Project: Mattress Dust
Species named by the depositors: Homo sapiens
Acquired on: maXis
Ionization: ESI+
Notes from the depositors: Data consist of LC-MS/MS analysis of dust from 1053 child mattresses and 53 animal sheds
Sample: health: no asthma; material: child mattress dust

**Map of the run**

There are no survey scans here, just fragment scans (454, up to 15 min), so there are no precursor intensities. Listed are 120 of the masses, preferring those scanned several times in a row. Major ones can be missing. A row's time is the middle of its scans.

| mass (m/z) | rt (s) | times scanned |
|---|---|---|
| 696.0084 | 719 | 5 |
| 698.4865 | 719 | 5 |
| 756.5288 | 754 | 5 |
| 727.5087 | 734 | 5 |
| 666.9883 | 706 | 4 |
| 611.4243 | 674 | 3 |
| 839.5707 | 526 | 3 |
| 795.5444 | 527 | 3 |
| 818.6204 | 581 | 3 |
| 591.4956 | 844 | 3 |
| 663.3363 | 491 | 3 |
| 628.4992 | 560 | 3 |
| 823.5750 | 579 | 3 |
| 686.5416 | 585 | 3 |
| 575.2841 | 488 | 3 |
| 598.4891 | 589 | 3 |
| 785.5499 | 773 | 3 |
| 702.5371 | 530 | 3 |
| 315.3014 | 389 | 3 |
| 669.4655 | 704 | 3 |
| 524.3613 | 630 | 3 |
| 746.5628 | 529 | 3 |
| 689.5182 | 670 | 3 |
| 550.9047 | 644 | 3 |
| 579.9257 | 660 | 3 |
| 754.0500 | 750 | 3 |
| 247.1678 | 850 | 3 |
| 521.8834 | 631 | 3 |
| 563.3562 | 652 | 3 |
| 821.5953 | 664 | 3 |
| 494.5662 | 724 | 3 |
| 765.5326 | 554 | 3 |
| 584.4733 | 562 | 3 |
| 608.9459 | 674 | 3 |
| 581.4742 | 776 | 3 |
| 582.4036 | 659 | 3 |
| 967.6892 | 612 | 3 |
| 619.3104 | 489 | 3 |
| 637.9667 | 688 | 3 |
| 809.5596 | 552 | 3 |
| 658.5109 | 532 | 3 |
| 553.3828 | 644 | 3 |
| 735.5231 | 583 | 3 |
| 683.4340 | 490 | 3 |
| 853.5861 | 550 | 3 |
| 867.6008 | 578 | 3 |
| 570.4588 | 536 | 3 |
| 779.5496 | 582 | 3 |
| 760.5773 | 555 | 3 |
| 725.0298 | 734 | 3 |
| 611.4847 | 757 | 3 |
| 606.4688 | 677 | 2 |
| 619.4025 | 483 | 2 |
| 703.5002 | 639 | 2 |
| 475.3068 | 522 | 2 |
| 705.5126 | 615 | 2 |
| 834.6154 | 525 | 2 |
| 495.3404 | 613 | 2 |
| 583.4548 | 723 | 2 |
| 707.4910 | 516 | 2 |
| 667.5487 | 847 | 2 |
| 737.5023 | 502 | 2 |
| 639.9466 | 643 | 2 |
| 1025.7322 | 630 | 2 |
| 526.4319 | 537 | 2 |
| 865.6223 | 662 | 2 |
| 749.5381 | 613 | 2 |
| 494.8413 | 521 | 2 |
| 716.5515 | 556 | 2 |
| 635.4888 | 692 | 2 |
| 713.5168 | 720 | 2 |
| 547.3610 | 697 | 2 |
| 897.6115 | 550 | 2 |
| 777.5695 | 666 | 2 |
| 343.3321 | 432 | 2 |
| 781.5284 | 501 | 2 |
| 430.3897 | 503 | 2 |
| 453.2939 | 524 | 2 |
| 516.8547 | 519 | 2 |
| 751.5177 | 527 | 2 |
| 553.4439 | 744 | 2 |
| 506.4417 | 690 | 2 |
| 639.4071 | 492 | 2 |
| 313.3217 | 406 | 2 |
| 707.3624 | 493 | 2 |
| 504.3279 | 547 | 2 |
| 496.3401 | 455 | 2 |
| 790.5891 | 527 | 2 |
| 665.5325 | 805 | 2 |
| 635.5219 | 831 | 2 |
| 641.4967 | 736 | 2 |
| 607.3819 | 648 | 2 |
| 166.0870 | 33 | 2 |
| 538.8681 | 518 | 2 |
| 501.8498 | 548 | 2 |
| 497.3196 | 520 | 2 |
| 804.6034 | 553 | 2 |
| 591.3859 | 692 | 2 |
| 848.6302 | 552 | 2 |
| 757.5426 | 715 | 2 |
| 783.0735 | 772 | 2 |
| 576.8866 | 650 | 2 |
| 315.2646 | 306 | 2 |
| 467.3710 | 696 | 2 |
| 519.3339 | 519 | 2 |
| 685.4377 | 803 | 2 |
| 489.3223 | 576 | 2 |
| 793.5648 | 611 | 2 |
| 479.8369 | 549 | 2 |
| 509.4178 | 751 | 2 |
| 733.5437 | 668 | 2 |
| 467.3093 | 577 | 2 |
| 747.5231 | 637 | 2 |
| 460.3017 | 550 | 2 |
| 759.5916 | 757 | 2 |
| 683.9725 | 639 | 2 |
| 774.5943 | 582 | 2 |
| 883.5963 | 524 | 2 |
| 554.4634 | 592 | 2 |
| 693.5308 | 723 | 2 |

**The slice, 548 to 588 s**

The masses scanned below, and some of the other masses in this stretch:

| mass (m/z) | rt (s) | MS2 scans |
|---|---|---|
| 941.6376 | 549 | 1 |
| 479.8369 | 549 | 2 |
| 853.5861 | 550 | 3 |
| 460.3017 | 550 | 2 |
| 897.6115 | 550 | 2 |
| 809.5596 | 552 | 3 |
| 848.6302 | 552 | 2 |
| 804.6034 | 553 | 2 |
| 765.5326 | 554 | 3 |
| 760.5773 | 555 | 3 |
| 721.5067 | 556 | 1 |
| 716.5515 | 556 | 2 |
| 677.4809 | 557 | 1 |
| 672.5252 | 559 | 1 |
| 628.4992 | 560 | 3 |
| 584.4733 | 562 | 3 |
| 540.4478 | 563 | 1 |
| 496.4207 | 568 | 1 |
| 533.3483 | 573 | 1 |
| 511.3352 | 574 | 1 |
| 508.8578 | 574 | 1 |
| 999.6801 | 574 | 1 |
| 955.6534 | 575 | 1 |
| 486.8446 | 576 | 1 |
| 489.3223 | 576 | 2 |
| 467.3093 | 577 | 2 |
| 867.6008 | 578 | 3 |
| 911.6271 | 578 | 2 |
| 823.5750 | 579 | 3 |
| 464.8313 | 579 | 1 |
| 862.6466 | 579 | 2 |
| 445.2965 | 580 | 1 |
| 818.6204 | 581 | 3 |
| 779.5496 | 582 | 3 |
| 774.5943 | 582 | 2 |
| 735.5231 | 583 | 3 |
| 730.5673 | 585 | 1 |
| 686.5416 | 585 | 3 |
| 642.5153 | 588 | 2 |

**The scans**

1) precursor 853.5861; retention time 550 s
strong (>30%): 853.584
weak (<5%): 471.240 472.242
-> Ion C42H86NaO15+, likely [M+Na]+ of C42H86O15; structure open. This ion alone may not settle the call. Estimated probability 0.90.
Peak assignments: 471.240 C20H39O12+ | 853.584 precursor

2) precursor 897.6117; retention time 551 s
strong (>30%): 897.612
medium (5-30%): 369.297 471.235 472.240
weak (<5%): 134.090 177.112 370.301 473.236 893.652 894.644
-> Ion C44H90NaO16+, likely [M+Na]+ of C44H90O16; structure open. Estimated probability 0.85. Likely class: Organooxygen compounds. This ion alone may not settle the call.
Peak assignments: 177.112 C8H17O4+ | 897.612 precursor

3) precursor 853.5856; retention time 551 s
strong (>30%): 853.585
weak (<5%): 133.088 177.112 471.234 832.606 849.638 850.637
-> Composition C42H86NaO15+; not identified further. This ion alone may not settle the call.

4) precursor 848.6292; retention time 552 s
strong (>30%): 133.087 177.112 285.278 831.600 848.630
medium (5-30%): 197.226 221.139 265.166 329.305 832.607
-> Appears at about the same time as scan 1, and together they fit one molecule, C42H86O15, as [M+Na]+ there and [M+NH4]+ here. [M+NH4]+ of C42H86O15; a weak lead is CCCCCCCCCCCCCCOCCOCCOCCOCCOCCOCCOCCOCCOCCOCCOCCOCCOCCOCCO or something close to it. Estimated probability 0.51. Likely class: Organooxygen compounds.
Peak assignments: 133.087 C6H13O3+ | 177.112 C8H17O4+ | 197.226 C14H29+ | 221.139 C10H21O5+ | 265.166 C12H25O6+ | 285.278 C18H37O2+ | 329.305 C20H41O3+ | 831.600 C42H87O15+ loss of NH3 | 832.607 C41H86NO15+ loss of CH4 | 848.630 precursor
Ranked candidates for C42H86O15 [M+NH4]+: CCCCCCCCCCCCCCOCCOCCOCCOCCOCCOCCOCCOCCOCCOCCOCCOCCOCCOCCO: 36% | not listed: 64%

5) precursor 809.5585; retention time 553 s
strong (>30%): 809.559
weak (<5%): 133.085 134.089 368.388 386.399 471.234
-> Composition C40H82NaO14+; not identified further. This ion alone may not settle the call.

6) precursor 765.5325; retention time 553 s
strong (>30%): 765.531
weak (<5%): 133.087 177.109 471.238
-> Tentative composition C38H78NaO13+. This ion alone may not settle the call. Estimated probability 0.72.
Peak assignments: 133.087 C6H13O3+ | 471.238 C20H39O12+ | 765.531 precursor

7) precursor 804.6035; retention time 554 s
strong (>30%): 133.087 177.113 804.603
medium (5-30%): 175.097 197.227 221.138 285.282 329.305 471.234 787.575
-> [M+NH4]+ of C40H82O14; a weak lead is CCCCCCCCCCCCCCOCCOCCOCCOCCOCCOCCOCCOCCOCCOCCOCCOCCOCCO or something close to it. Estimated probability 0.50. Likely class: Organooxygen compounds.
Peak assignments: 133.087 C6H13O3+ | 175.097 C8H15O4+ | 177.113 C8H17O4+ | 197.227 C14H29+ | 221.138 C10H21O5+ | 285.282 C18H37O2+ | 329.305 C20H41O3+ | 787.575 C40H83O14+ loss of NH3 | 804.603 precursor
Ranked candidates for C40H82O14 [M+NH4]+: CCCCCCCCCCCCCCOCCOCCOCCOCCOCCOCCOCCOCCOCCOCCOCCOCCOCCO: 26% | not listed: 74%

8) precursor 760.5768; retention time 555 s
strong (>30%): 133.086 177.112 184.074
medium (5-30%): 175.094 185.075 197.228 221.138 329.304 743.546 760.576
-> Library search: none. Formula: undetermined. Mass differences fit NH3 to 743.546.

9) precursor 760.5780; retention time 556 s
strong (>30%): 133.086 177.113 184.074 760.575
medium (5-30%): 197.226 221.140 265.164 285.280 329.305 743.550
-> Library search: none. Formula: undetermined. Mass differences fit NH3 to 743.550.

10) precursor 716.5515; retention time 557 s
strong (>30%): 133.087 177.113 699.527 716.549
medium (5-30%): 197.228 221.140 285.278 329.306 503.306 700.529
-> Ion C36H78NO12+, likely [M+NH4]+ of C36H74O12; structure open. Estimated probability 0.87. Likely class: Organooxygen compounds.
Peak assignments: 133.087 C6H13O3+ | 177.113 C8H17O4+ | 197.228 C14H29+ | 221.140 C10H21O5+ | 285.278 C18H37O2+ | 329.306 C20H41O3+ | 503.306 C22H47O12+ | 699.527 C36H75O12+ loss of NH3 | 716.549 precursor
Ranked candidates for C36H74O12 [M+NH4]+: CCCCCCCCCCCCCCOCCOCCOCCOCCOCCOCCOCCOCCOCCOCCOCCO: 43% | not listed: 57%

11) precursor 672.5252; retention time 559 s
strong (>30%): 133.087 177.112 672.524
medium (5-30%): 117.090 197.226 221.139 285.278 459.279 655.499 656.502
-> Ion C34H74NO11+, likely [M+NH4]+ of C34H70O11; structure open. Estimated probability 0.99. Likely class: Organooxygen compounds.
Peak assignments: 117.090 C6H13O2+ | 133.087 C6H13O3+ | 177.112 C8H17O4+ | 197.226 C14H29+ | 221.139 C10H21O5+ | 285.278 C18H37O2+ | 459.279 C20H43O11+ | 655.499 C34H71O11+ loss of NH3 | 656.502 C33H70NO11+ loss of CH4 | 672.524 precursor
Ranked candidates for C34H70O11 [M+NH4]+: CCCCCCCCCCCCCCOCCOCCOCCOCCOCCOCCOCCOCCOCCOCCO: 44% | not listed: 56%

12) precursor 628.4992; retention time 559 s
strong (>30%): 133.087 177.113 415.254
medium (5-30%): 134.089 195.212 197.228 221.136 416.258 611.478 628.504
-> Ion C32H70NO10+, likely [M+NH4]+ of C32H66O10; structure open. Estimated probability 0.76. Likely class: Organooxygen compounds.
Peak assignments: 133.087 C6H13O3+ | 177.113 C8H17O4+ | 195.212 C14H27+ | 197.228 C14H29+ | 221.136 C10H21O5+ | 415.254 C18H39O10+ | 611.478 C32H67O10+ loss of NH3 | 628.504 precursor
Ranked candidates for C32H66O10 [M+NH4]+: CCCCCCCCCCCCCCOCCOCCOCCOCCOCCOCCOCCOCCOCCO: 51% | not listed: 49%

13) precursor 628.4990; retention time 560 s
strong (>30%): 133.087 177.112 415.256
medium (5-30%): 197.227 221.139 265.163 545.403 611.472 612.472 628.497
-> Ion C32H70NO10+, likely [M+NH4]+ of C32H66O10; structure open. Estimated probability 0.98. Likely class: Organooxygen compounds.
Peak assignments: 133.087 C6H13O3+ | 177.112 C8H17O4+ | 197.227 C14H29+ | 221.139 C10H21O5+ | 265.163 C12H25O6+ | 415.256 C18H39O10+ | 611.472 C32H67O10+ loss of NH3 | 612.472 C31H66NO10+ loss of CH4 | 628.497 precursor
Ranked candidates for C32H66O10 [M+NH4]+: CCCCCCCCCCCCCCOCCOCCOCCOCCOCCOCCOCCOCCOCCO: 49% | not listed: 51%

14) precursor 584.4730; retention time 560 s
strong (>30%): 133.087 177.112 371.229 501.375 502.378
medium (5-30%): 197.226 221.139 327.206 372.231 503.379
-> [M+NH4]+ of C30H62O9; a weak lead is CCCCCCCCCCCCCCOCCOCCOCCOCCOCCOCCOCCOCCO or something close to it. Estimated probability 0.51. Likely class: Organooxygen compounds.
Peak assignments: 133.087 C6H13O3+ | 177.112 C8H17O4+ | 197.226 C14H29+ | 221.139 C10H21O5+ | 371.229 C16H35O9+
Ranked candidates for C30H62O9 [M+NH4]+: CCCCCCCCCCCCCCOCCOCCOCCOCCOCCOCCOCCOCCO: 41% | not listed: 59%

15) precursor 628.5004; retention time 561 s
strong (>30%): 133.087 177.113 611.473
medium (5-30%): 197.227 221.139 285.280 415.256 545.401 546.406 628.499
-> Ion C32H70NO10+, likely [M+NH4]+ of C32H66O10; structure open. Estimated probability 0.99. Likely class: Organooxygen compounds.
Peak assignments: 133.087 C6H13O3+ | 177.113 C8H17O4+ | 197.227 C14H29+ | 221.139 C10H21O5+ | 285.280 C18H37O2+ | 415.256 C18H39O10+ | 611.473 C32H67O10+ loss of NH3 | 628.499 precursor
Ranked candidates for C32H66O10 [M+NH4]+: CCCCCCCCCCCCCCOCCOCCOCCOCCOCCOCCOCCOCCOCCO: 49% | not listed: 51%

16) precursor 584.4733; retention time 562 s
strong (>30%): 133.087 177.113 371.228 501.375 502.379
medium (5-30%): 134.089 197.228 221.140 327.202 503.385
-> Composition C30H66NO9+; not identified further. Estimated probability 0.95. Likely class: Organooxygen compounds.
Peak assignments: 133.087 C6H13O3+ | 177.113 C8H17O4+ | 197.228 C14H29+ | 221.140 C10H21O5+ | 327.202 C14H31O8+ | 371.228 C16H35O9+

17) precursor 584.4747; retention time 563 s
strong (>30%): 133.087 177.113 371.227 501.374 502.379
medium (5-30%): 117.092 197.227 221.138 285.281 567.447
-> [M+NH4]+ of C30H62O9; a weak lead is CCCCCCCCCCCCCCOCCOCCOCCOCCOCCOCCOCCOCCO or something close to it. Estimated probability 0.51. Likely class: Organooxygen compounds.
Peak assignments: 117.092 C6H13O2+ | 133.087 C6H13O3+ | 177.113 C8H17O4+ | 197.227 C14H29+ | 221.138 C10H21O5+ | 285.281 C18H37O2+ | 371.227 C16H35O9+ | 567.447 C30H63O9+ loss of NH3

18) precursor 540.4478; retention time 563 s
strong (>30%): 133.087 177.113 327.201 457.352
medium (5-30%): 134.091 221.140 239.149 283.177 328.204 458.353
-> Ion C28H62NO8+, likely [M+NH4]+ of C28H58O8; structure open. Estimated probability 0.81. Likely class: Organooxygen compounds.
Peak assignments: 239.149 C10H23O6+ | 327.201 C14H31O8+
Ranked candidates for C28H58O8 [M+NH4]+: CCCCCCCCCCCCCCOCCOCCOCCOCCOCCOCCOCCO: 51% | CCCCCCCCCCCCC(C)OCCOCCOCCOCCOCCOCCOCCO (in silico): 3% | not listed: 46%

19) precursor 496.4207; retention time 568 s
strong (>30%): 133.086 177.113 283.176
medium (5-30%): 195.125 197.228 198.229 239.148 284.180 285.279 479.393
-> Ion C26H58NO7+, likely [M+NH4]+ of C26H54O7; structure open. Estimated probability 0.92. Likely class: Organooxygen compounds.
Peak assignments: 197.228 C14H29+ | 239.148 C10H23O6+ | 283.176 C12H27O7+ | 479.393 C26H55O7+ loss of NH3
Ranked candidates for C26H54O7 [M+NH4]+: 3,6,9,12,15,18-Hexaoxadotriacontan-1-ol, CCCCCCCCCCCCCCOCCOCCOCCOCCOCCOCCO: 43% | CCCCCCCCCCCCC(C)OCCOCCOCCOCCOCCOCCO (in silico): 7% | not listed: 50%

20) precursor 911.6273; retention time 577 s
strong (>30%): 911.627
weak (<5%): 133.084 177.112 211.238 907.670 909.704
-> Composition C45H92NaO16+; not identified further. This ion alone may not settle the call.

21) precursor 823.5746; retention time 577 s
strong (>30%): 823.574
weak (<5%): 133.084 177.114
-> Tentative composition C41H84NaO14+. Estimated probability 0.60.
Peak assignments: 133.084 C6H13O3+ | 177.114 C8H17O4+ | 823.574 precursor
Ranked candidates for C41H84O14 [M+Na]+: CCCCCCCCCCCCCCCOCCOCCOCCOCCOCCOCCOCCOCCOCCOCCOCCOCCOCCO: 42% | not listed: 58%

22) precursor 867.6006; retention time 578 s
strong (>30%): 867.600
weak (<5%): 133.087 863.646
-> [M+Na]+ of C43H88O15; a weak lead is CCCCCCCCCCCCCCCOCCOCCOCCOCCOCCOCCOCCOCCOCCOCCOCCOCCOCCOCCO or something close to it. This scan alone may not settle the call. Estimated probability 0.52.
Peak assignments: 133.087 C6H13O3+ | 867.600 precursor

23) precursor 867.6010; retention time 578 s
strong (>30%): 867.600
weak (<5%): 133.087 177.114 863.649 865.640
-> Composition C43H88NaO15+; not identified further. This ion alone may not settle the call.

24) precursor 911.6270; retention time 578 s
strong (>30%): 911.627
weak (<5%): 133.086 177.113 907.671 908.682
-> Ion C45H92NaO16+, likely [M+Na]+ of C45H92O16; structure open. This ion alone may not settle the call. Estimated probability 0.87.
Peak assignments: 133.086 C6H13O3+ | 177.113 C8H17O4+ | 911.627 precursor

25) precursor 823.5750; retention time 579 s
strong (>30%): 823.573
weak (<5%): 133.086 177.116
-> Tentative composition C41H84NaO14+. Estimated probability 0.60.
Peak assignments: 133.086 C6H13O3+ | 823.573 precursor
Ranked candidates for C41H84O14 [M+Na]+: CCCCCCCCCCCCCCCOCCOCCOCCOCCOCCOCCOCCOCCOCCOCCOCCOCCOCCO: 42% | not listed: 58%

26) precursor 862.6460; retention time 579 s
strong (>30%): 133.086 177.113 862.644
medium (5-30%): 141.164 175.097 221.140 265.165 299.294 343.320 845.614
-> Comes out with scan 22, and the two masses fit one molecule, C43H88O15, as [M+Na]+ there and [M+NH4]+ here. That would make the ion C43H92NO15+.
Peak assignments: 133.086 C6H13O3+ | 141.164 C10H21+ | 175.097 C8H15O4+ | 177.113 C8H17O4+ | 265.165 C12H25O6+ | 299.294 C19H39O2+ | 343.320 C21H43O3+ | 845.614 C43H89O15+ loss of NH3 | 862.644 precursor

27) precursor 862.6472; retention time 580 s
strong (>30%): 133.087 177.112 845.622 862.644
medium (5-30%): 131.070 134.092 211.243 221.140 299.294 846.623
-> Comes out with scan 22, and the two masses fit one molecule, C43H88O15, as [M+Na]+ there and [M+NH4]+ here. [M+NH4]+ of C43H88O15; a weak lead is CCCCCCCCCCCCCCCOCCOCCOCCOCCOCCOCCOCCOCCOCCOCCOCCOCCOCCOCCO or something close to it. Estimated probability 0.51. Likely class: Organooxygen compounds.
Peak assignments: 131.070 C6H11O3+ | 133.087 C6H13O3+ | 177.112 C8H17O4+ | 211.243 C15H31+ | 221.140 C10H21O5+ | 299.294 C19H39O2+ | 845.622 C43H89O15+ loss of NH3 | 862.644 precursor
Ranked candidates for C43H88O15 [M+NH4]+: CCCCCCCCCCCCCCCOCCOCCOCCOCCOCCOCCOCCOCCOCCOCCOCCOCCOCCOCCO: 29% | not listed: 71%

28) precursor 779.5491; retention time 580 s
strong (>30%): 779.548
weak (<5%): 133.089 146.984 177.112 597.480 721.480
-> Composition C39H80NaO13+; not identified further. This ion alone may not settle the call.

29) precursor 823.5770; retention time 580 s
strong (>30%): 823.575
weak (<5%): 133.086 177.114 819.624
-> Ion C41H84NaO14+, likely [M+Na]+ of C41H84O14; structure open. Estimated probability 0.84. Likely class: Organooxygen compounds. This ion alone may not settle the call.
Peak assignments: 133.086 C6H13O3+ | 177.114 C8H17O4+ | 823.575 precursor

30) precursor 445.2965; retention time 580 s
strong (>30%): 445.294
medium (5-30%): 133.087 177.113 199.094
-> Tentative composition C27H41O5+. This ion alone may not settle the call. Estimated probability 0.60.
Peak assignments: 199.094 C10H15O4+ | 445.294 precursor

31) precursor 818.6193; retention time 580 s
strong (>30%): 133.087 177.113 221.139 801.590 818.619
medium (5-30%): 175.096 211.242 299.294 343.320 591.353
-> Comes out with scan 29, and together they fit one molecule, C41H84O14, as [M+Na]+ there and [M+NH4]+ here. [M+NH4]+ of C41H84O14; a weak lead is CCCCCCCCCCCCCCCOCCOCCOCCOCCOCCOCCOCCOCCOCCOCCOCCOCCOCCO or something close to it. Estimated probability 0.50. Likely class: Organooxygen compounds.
Peak assignments: 133.087 C6H13O3+ | 175.096 C8H15O4+ | 177.113 C8H17O4+ | 211.242 C15H31+ | 221.139 C10H21O5+ | 299.294 C19H39O2+ | 343.320 C21H43O3+ | 591.353 C26H55O14+ | 801.590 C41H85O14+ loss of NH3 | 818.619 precursor
Ranked candidates for C41H84O14 [M+NH4]+: CCCCCCCCCCCCCCCOCCOCCOCCOCCOCCOCCOCCOCCOCCOCCOCCOCCOCCO: 38% | not listed: 62%

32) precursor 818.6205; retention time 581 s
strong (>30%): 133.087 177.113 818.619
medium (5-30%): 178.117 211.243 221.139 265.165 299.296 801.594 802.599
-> Elutes with scan 29, and the two masses fit one molecule, C41H84O14, as [M+Na]+ there and [M+NH4]+ here. [M+NH4]+ of C41H84O14; a weak lead is CCCCCCCCCCCCCCCOCCOCCOCCOCCOCCOCCOCCOCCOCCOCCOCCOCCOCCO or something close to it. Estimated probability 0.51. Likely class: Organooxygen compounds.
Peak assignments: 133.087 C6H13O3+ | 177.113 C8H17O4+ | 211.243 C15H31+ | 221.139 C10H21O5+ | 265.165 C12H25O6+ | 299.296 C19H39O2+ | 801.594 C41H85O14+ loss of NH3 | 818.619 precursor
Ranked candidates for C41H84O14 [M+NH4]+: CCCCCCCCCCCCCCCOCCOCCOCCOCCOCCOCCOCCOCCOCCOCCOCCOCCOCCO: 38% | not listed: 62%

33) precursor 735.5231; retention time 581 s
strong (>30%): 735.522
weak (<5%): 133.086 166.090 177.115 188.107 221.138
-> Composition C37H76NaO12+; not identified further. This ion alone may not settle the call.

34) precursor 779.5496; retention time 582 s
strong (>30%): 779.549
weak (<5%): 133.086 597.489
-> [M+Na]+ of C39H80O13; a weak lead is CCCCCCCCCCCCCCCOCCOCCOCCOCCOCCOCCOCCOCCOCCOCCOCCOCCO or something close to it. Estimated probability 0.51. Likely class: Organooxygen compounds. This ion alone may not settle the call.
Peak assignments: 133.086 C6H13O3+ | 779.549 precursor

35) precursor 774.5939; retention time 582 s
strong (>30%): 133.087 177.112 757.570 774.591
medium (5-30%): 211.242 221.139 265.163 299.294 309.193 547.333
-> Appears at about the same time as scan 34, and together they fit one molecule, C39H80O13, as [M+Na]+ there and [M+NH4]+ here. So this ion is probably C39H84NO13+.
Peak assignments: 133.087 C6H13O3+ | 177.112 C8H17O4+ | 211.242 C15H31+ | 221.139 C10H21O5+ | 265.163 C12H25O6+ | 299.294 C19H39O2+ | 547.333 C24H51O13+ | 757.570 C39H81O13+ loss of NH3 | 774.591 precursor
Ranked candidates for C39H80O13 [M+NH4]+: CCCCCCCCCCCCCCCOCCOCCOCCOCCOCCOCCOCCOCCOCCOCCOCCOCCO: 43% | not listed: 57%

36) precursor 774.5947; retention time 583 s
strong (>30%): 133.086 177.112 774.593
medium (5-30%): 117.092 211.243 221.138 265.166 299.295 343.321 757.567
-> Elutes with scan 34, and the two masses fit one molecule, C39H80O13, as [M+Na]+ there and [M+NH4]+ here. That would make the ion C39H84NO13+.
Peak assignments: 117.092 C6H13O2+ | 133.086 C6H13O3+ | 177.112 C8H17O4+ | 211.243 C15H31+ | 221.138 C10H21O5+ | 265.166 C12H25O6+ | 299.295 C19H39O2+ | 343.321 C21H43O3+ | 757.567 C39H81O13+ loss of NH3 | 774.593 precursor
Ranked candidates for C39H80O13 [M+NH4]+: CCCCCCCCCCCCCCCOCCOCCOCCOCCOCCOCCOCCOCCOCCOCCOCCOCCO: 43% | not listed: 57%

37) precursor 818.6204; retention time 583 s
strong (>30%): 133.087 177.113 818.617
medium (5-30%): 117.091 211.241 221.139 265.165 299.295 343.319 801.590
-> Elutes with scan 29, and together they fit one molecule, C41H84O14, as [M+Na]+ there and [M+NH4]+ here. [M+NH4]+ of C41H84O14; a weak lead is CCCCCCCCCCCCCCCOCCOCCOCCOCCOCCOCCOCCOCCOCCOCCOCCOCCOCCO or something close to it. Estimated probability 0.51. Likely class: Organooxygen compounds.
Peak assignments: 117.091 C6H13O2+ | 133.087 C6H13O3+ | 177.113 C8H17O4+ | 211.241 C15H31+ | 221.139 C10H21O5+ | 265.165 C12H25O6+ | 299.295 C19H39O2+ | 343.319 C21H43O3+ | 801.590 C41H85O14+ loss of NH3 | 818.617 precursor
Ranked candidates for C41H84O14 [M+NH4]+: CCCCCCCCCCCCCCCOCCOCCOCCOCCOCCOCCOCCOCCOCCOCCOCCOCCOCCO: 38% | not listed: 62%

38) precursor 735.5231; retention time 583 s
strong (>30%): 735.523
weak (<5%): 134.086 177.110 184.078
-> Composition C37H76NaO12+; not identified further. This ion alone may not settle the call.

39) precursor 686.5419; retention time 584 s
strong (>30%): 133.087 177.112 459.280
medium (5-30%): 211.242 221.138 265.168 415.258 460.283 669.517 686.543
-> Ion C35H76NO11+, likely [M+NH4]+ of C35H72O11; structure open. This scan alone may not settle the call. Estimated probability 0.75.
Peak assignments: 133.087 C6H13O3+ | 177.112 C8H17O4+ | 211.242 C15H31+ | 221.138 C10H21O5+ | 415.258 C18H39O10+ | 459.280 C20H43O11+ | 669.517 C35H73O11+ loss of NH3 | 686.543 precursor
Ranked candidates for C35H72O11 [M+NH4]+: CCCCCCCCCCCCCCCOCCOCCOCCOCCOCCOCCOCCOCCOCCOCCO: 33% | not listed: 67%

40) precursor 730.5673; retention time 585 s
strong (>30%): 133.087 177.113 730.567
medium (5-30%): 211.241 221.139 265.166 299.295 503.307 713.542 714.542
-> Ion C37H80NO12+, likely [M+NH4]+ of C37H76O12; structure open. Estimated probability 0.98. Likely class: Organooxygen compounds.
Peak assignments: 133.087 C6H13O3+ | 177.113 C8H17O4+ | 211.241 C15H31+ | 221.139 C10H21O5+ | 265.166 C12H25O6+ | 299.295 C19H39O2+ | 503.307 C22H47O12+ | 713.542 C37H77O12+ loss of NH3 | 714.542 C36H76NO12+ loss of CH4 | 730.567 precursor
Ranked candidates for C37H76O12 [M+NH4]+: CCCCCCCCCCCCCCCOCCOCCOCCOCCOCCOCCOCCOCCOCCOCCOCCO: 44% | not listed: 56%

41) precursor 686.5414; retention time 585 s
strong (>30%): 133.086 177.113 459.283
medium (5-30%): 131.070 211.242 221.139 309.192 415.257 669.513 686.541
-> Ion C35H76NO11+, likely [M+NH4]+ of C35H72O11; structure open. This scan alone may not settle the call. Estimated probability 0.76.
Peak assignments: 131.070 C6H11O3+ | 133.086 C6H13O3+ | 177.113 C8H17O4+ | 211.242 C15H31+ | 221.139 C10H21O5+ | 309.192 C14H29O7+ | 415.257 C18H39O10+ | 459.283 C20H43O11+ | 669.513 C35H73O11+ loss of NH3 | 686.541 precursor
Ranked candidates for C35H72O11 [M+NH4]+: CCCCCCCCCCCCCCCOCCOCCOCCOCCOCCOCCOCCOCCOCCOCCO: 33% | not listed: 67%

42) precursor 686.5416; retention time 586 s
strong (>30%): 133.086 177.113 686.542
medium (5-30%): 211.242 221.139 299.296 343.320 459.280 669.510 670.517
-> Ion C35H76NO11+, likely [M+NH4]+ of C35H72O11; structure open. This scan alone may not settle the call. Estimated probability 0.76.
Peak assignments: 133.086 C6H13O3+ | 177.113 C8H17O4+ | 211.242 C15H31+ | 221.139 C10H21O5+ | 299.296 C19H39O2+ | 343.320 C21H43O3+ | 459.280 C20H43O11+ | 669.510 C35H73O11+ loss of NH3 | 670.517 C34H72NO11+ loss of CH4 | 686.542 precursor
Ranked candidates for C35H72O11 [M+NH4]+: CCCCCCCCCCCCCCCOCCOCCOCCOCCOCCOCCOCCOCCOCCOCCO: 33% | not listed: 67%

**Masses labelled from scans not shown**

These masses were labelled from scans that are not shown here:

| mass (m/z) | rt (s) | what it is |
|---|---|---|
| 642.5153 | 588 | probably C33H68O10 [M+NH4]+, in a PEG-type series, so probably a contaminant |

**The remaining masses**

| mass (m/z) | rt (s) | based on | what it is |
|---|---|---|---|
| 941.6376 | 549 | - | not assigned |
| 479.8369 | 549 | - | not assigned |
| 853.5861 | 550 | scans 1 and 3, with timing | probably [M+Na]+ of the molecule that gives 848.6302 (C42H86O15), usually a lab contaminant |
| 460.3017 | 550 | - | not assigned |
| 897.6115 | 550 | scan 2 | probably C44H90O16 [M+Na]+ |
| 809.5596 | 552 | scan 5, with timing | probably [M+Na]+ of the molecule that gives 804.6034 (C40H82O14), usually a lab contaminant |
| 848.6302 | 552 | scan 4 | tentatively CCCCCCCCCCCCCCOCCOCCOCCOCCOCCOCCOCCOCCOCCOCCOCCOCCOCCOCCO or an isomer, C42H86O15 [M+NH4]+, usually a lab contaminant |
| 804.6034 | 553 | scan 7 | tentatively CCCCCCCCCCCCCCOCCOCCOCCOCCOCCOCCOCCOCCOCCOCCOCCOCCOCCO or an isomer, C40H82O14 [M+NH4]+, usually a lab contaminant |
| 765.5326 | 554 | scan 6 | tentatively C38H78NaO13+ |
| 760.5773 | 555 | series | likely a PEG-type polymer or detergent, in a series with steps of C2H4O |
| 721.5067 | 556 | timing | probably [M+Na]+ of the molecule that gives 716.5515 (C36H74O12), in a PEG-type series, so probably a contaminant |
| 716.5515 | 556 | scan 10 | probably C36H74O12 [M+NH4]+, in a PEG-type series, so probably a contaminant |
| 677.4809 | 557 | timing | probably [M+Na]+ of the molecule that gives 672.5252 (C34H70O11), in a PEG-type series, so probably a contaminant |
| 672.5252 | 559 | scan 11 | probably C34H70O11 [M+NH4]+, in a PEG-type series, so probably a contaminant |
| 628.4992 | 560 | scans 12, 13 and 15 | probably C32H66O10 [M+NH4]+, in a PEG-type series, so probably a contaminant |
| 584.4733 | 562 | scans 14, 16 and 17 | tentatively CCCCCCCCCCCCCCOCCOCCOCCOCCOCCOCCOCCOCCO or an isomer, C30H62O9 [M+NH4]+, usually a lab contaminant |
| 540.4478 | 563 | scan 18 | probably C28H58O8 [M+NH4]+, in a PEG-type series, so probably a contaminant |
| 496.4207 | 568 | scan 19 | probably C26H54O7 [M+NH4]+, in a PEG-type series, so probably a contaminant |
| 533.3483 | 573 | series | likely a PEG-type polymer or detergent, in a series with steps of C2H4O |
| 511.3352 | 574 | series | likely a PEG-type polymer or detergent, in a series with steps of C2H4O |
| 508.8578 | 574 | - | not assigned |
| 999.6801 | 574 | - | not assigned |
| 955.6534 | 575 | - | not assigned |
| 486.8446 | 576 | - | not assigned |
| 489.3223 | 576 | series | likely a PEG-type polymer or detergent, in a series with steps of C2H4O |
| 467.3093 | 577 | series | likely a PEG-type polymer or detergent, in a series with steps of C2H4O |
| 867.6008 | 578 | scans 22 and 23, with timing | probably [M+Na]+ of the molecule that gives 862.6466 (C43H88O15), usually a lab contaminant |
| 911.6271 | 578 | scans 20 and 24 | probably C45H92O16 [M+Na]+ |
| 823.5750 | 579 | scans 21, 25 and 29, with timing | probably [M+Na]+ of the molecule that gives 818.6204 (C41H84O14), usually a lab contaminant |
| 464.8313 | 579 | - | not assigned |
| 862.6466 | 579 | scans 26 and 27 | tentatively CCCCCCCCCCCCCCCOCCOCCOCCOCCOCCOCCOCCOCCOCCOCCOCCOCCOCCOCCO or an isomer, C43H88O15 [M+NH4]+, usually a lab contaminant |
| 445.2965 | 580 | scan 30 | tentatively C27H41O5+, in a PEG-type series, so probably a contaminant |
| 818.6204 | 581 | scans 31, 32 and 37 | tentatively CCCCCCCCCCCCCCCOCCOCCOCCOCCOCCOCCOCCOCCOCCOCCOCCOCCOCCO or an isomer, C41H84O14 [M+NH4]+, usually a lab contaminant |
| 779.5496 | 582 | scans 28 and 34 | tentatively CCCCCCCCCCCCCCCOCCOCCOCCOCCOCCOCCOCCOCCOCCOCCOCCOCCO or an isomer, C39H80O13 [M+Na]+, usually a lab contaminant |
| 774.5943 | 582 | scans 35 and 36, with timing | probably [M+NH4]+ of the molecule that gives 779.5496 (C39H80O13), usually a lab contaminant |
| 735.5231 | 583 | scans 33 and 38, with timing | probably [M+Na]+ of the molecule that gives 730.5673 (C37H76O12), in a PEG-type series, so probably a contaminant |
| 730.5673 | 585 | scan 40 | probably C37H76O12 [M+NH4]+, in a PEG-type series, so probably a contaminant |
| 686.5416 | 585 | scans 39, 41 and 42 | probably C35H72O11 [M+NH4]+, in a PEG-type series, so probably a contaminant |

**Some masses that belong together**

- At 552 s, 2 masses probably come from one molecule, tentatively CCCCCCCCCCCCCCOCCOCCOCCOCCOCCOCCOCCOCCOCCOCCOCCOCCOCCOCCO or an isomer (C42H86O15), usually a lab contaminant: 848.6302 [M+NH4]+ and 853.5861 [M+Na]+.
- At 553 s, 2 masses probably come from one molecule, tentatively CCCCCCCCCCCCCCOCCOCCOCCOCCOCCOCCOCCOCCOCCOCCOCCOCCOCCO or an isomer (C40H82O14), usually a lab contaminant: 804.6034 [M+NH4]+ and 809.5596 [M+Na]+.
- At 556 s, 2 masses probably come from one molecule, C36H74O12, in a PEG-type series, so probably a contaminant: 716.5515 [M+NH4]+ and 721.5067 [M+Na]+.
- At 559 s, 2 masses probably come from one molecule, C34H70O11, in a PEG-type series, so probably a contaminant: 672.5252 [M+NH4]+ and 677.4809 [M+Na]+.
- At 579 s, 2 masses probably come from one molecule, tentatively CCCCCCCCCCCCCCCOCCOCCOCCOCCOCCOCCOCCOCCOCCOCCOCCOCCOCCOCCO or an isomer (C43H88O15), usually a lab contaminant: 862.6466 [M+NH4]+ and 867.6008 [M+Na]+.
- At 581 s, 2 masses probably come from one molecule, tentatively CCCCCCCCCCCCCCCOCCOCCOCCOCCOCCOCCOCCOCCOCCOCCOCCOCCOCCO or an isomer (C41H84O14), usually a lab contaminant: 818.6204 [M+NH4]+ and 823.5750 [M+Na]+.
- At 582 s, 2 masses probably come from one molecule, tentatively CCCCCCCCCCCCCCCOCCOCCOCCOCCOCCOCCOCCOCCOCCOCCOCCOCCO or an isomer (C39H80O13), usually a lab contaminant: 779.5496 [M+Na]+ and 774.5943 [M+NH4]+.
- At 585 s, 2 masses probably come from one molecule, C37H76O12, in a PEG-type series, so probably a contaminant: 730.5673 [M+NH4]+ and 735.5231 [M+Na]+.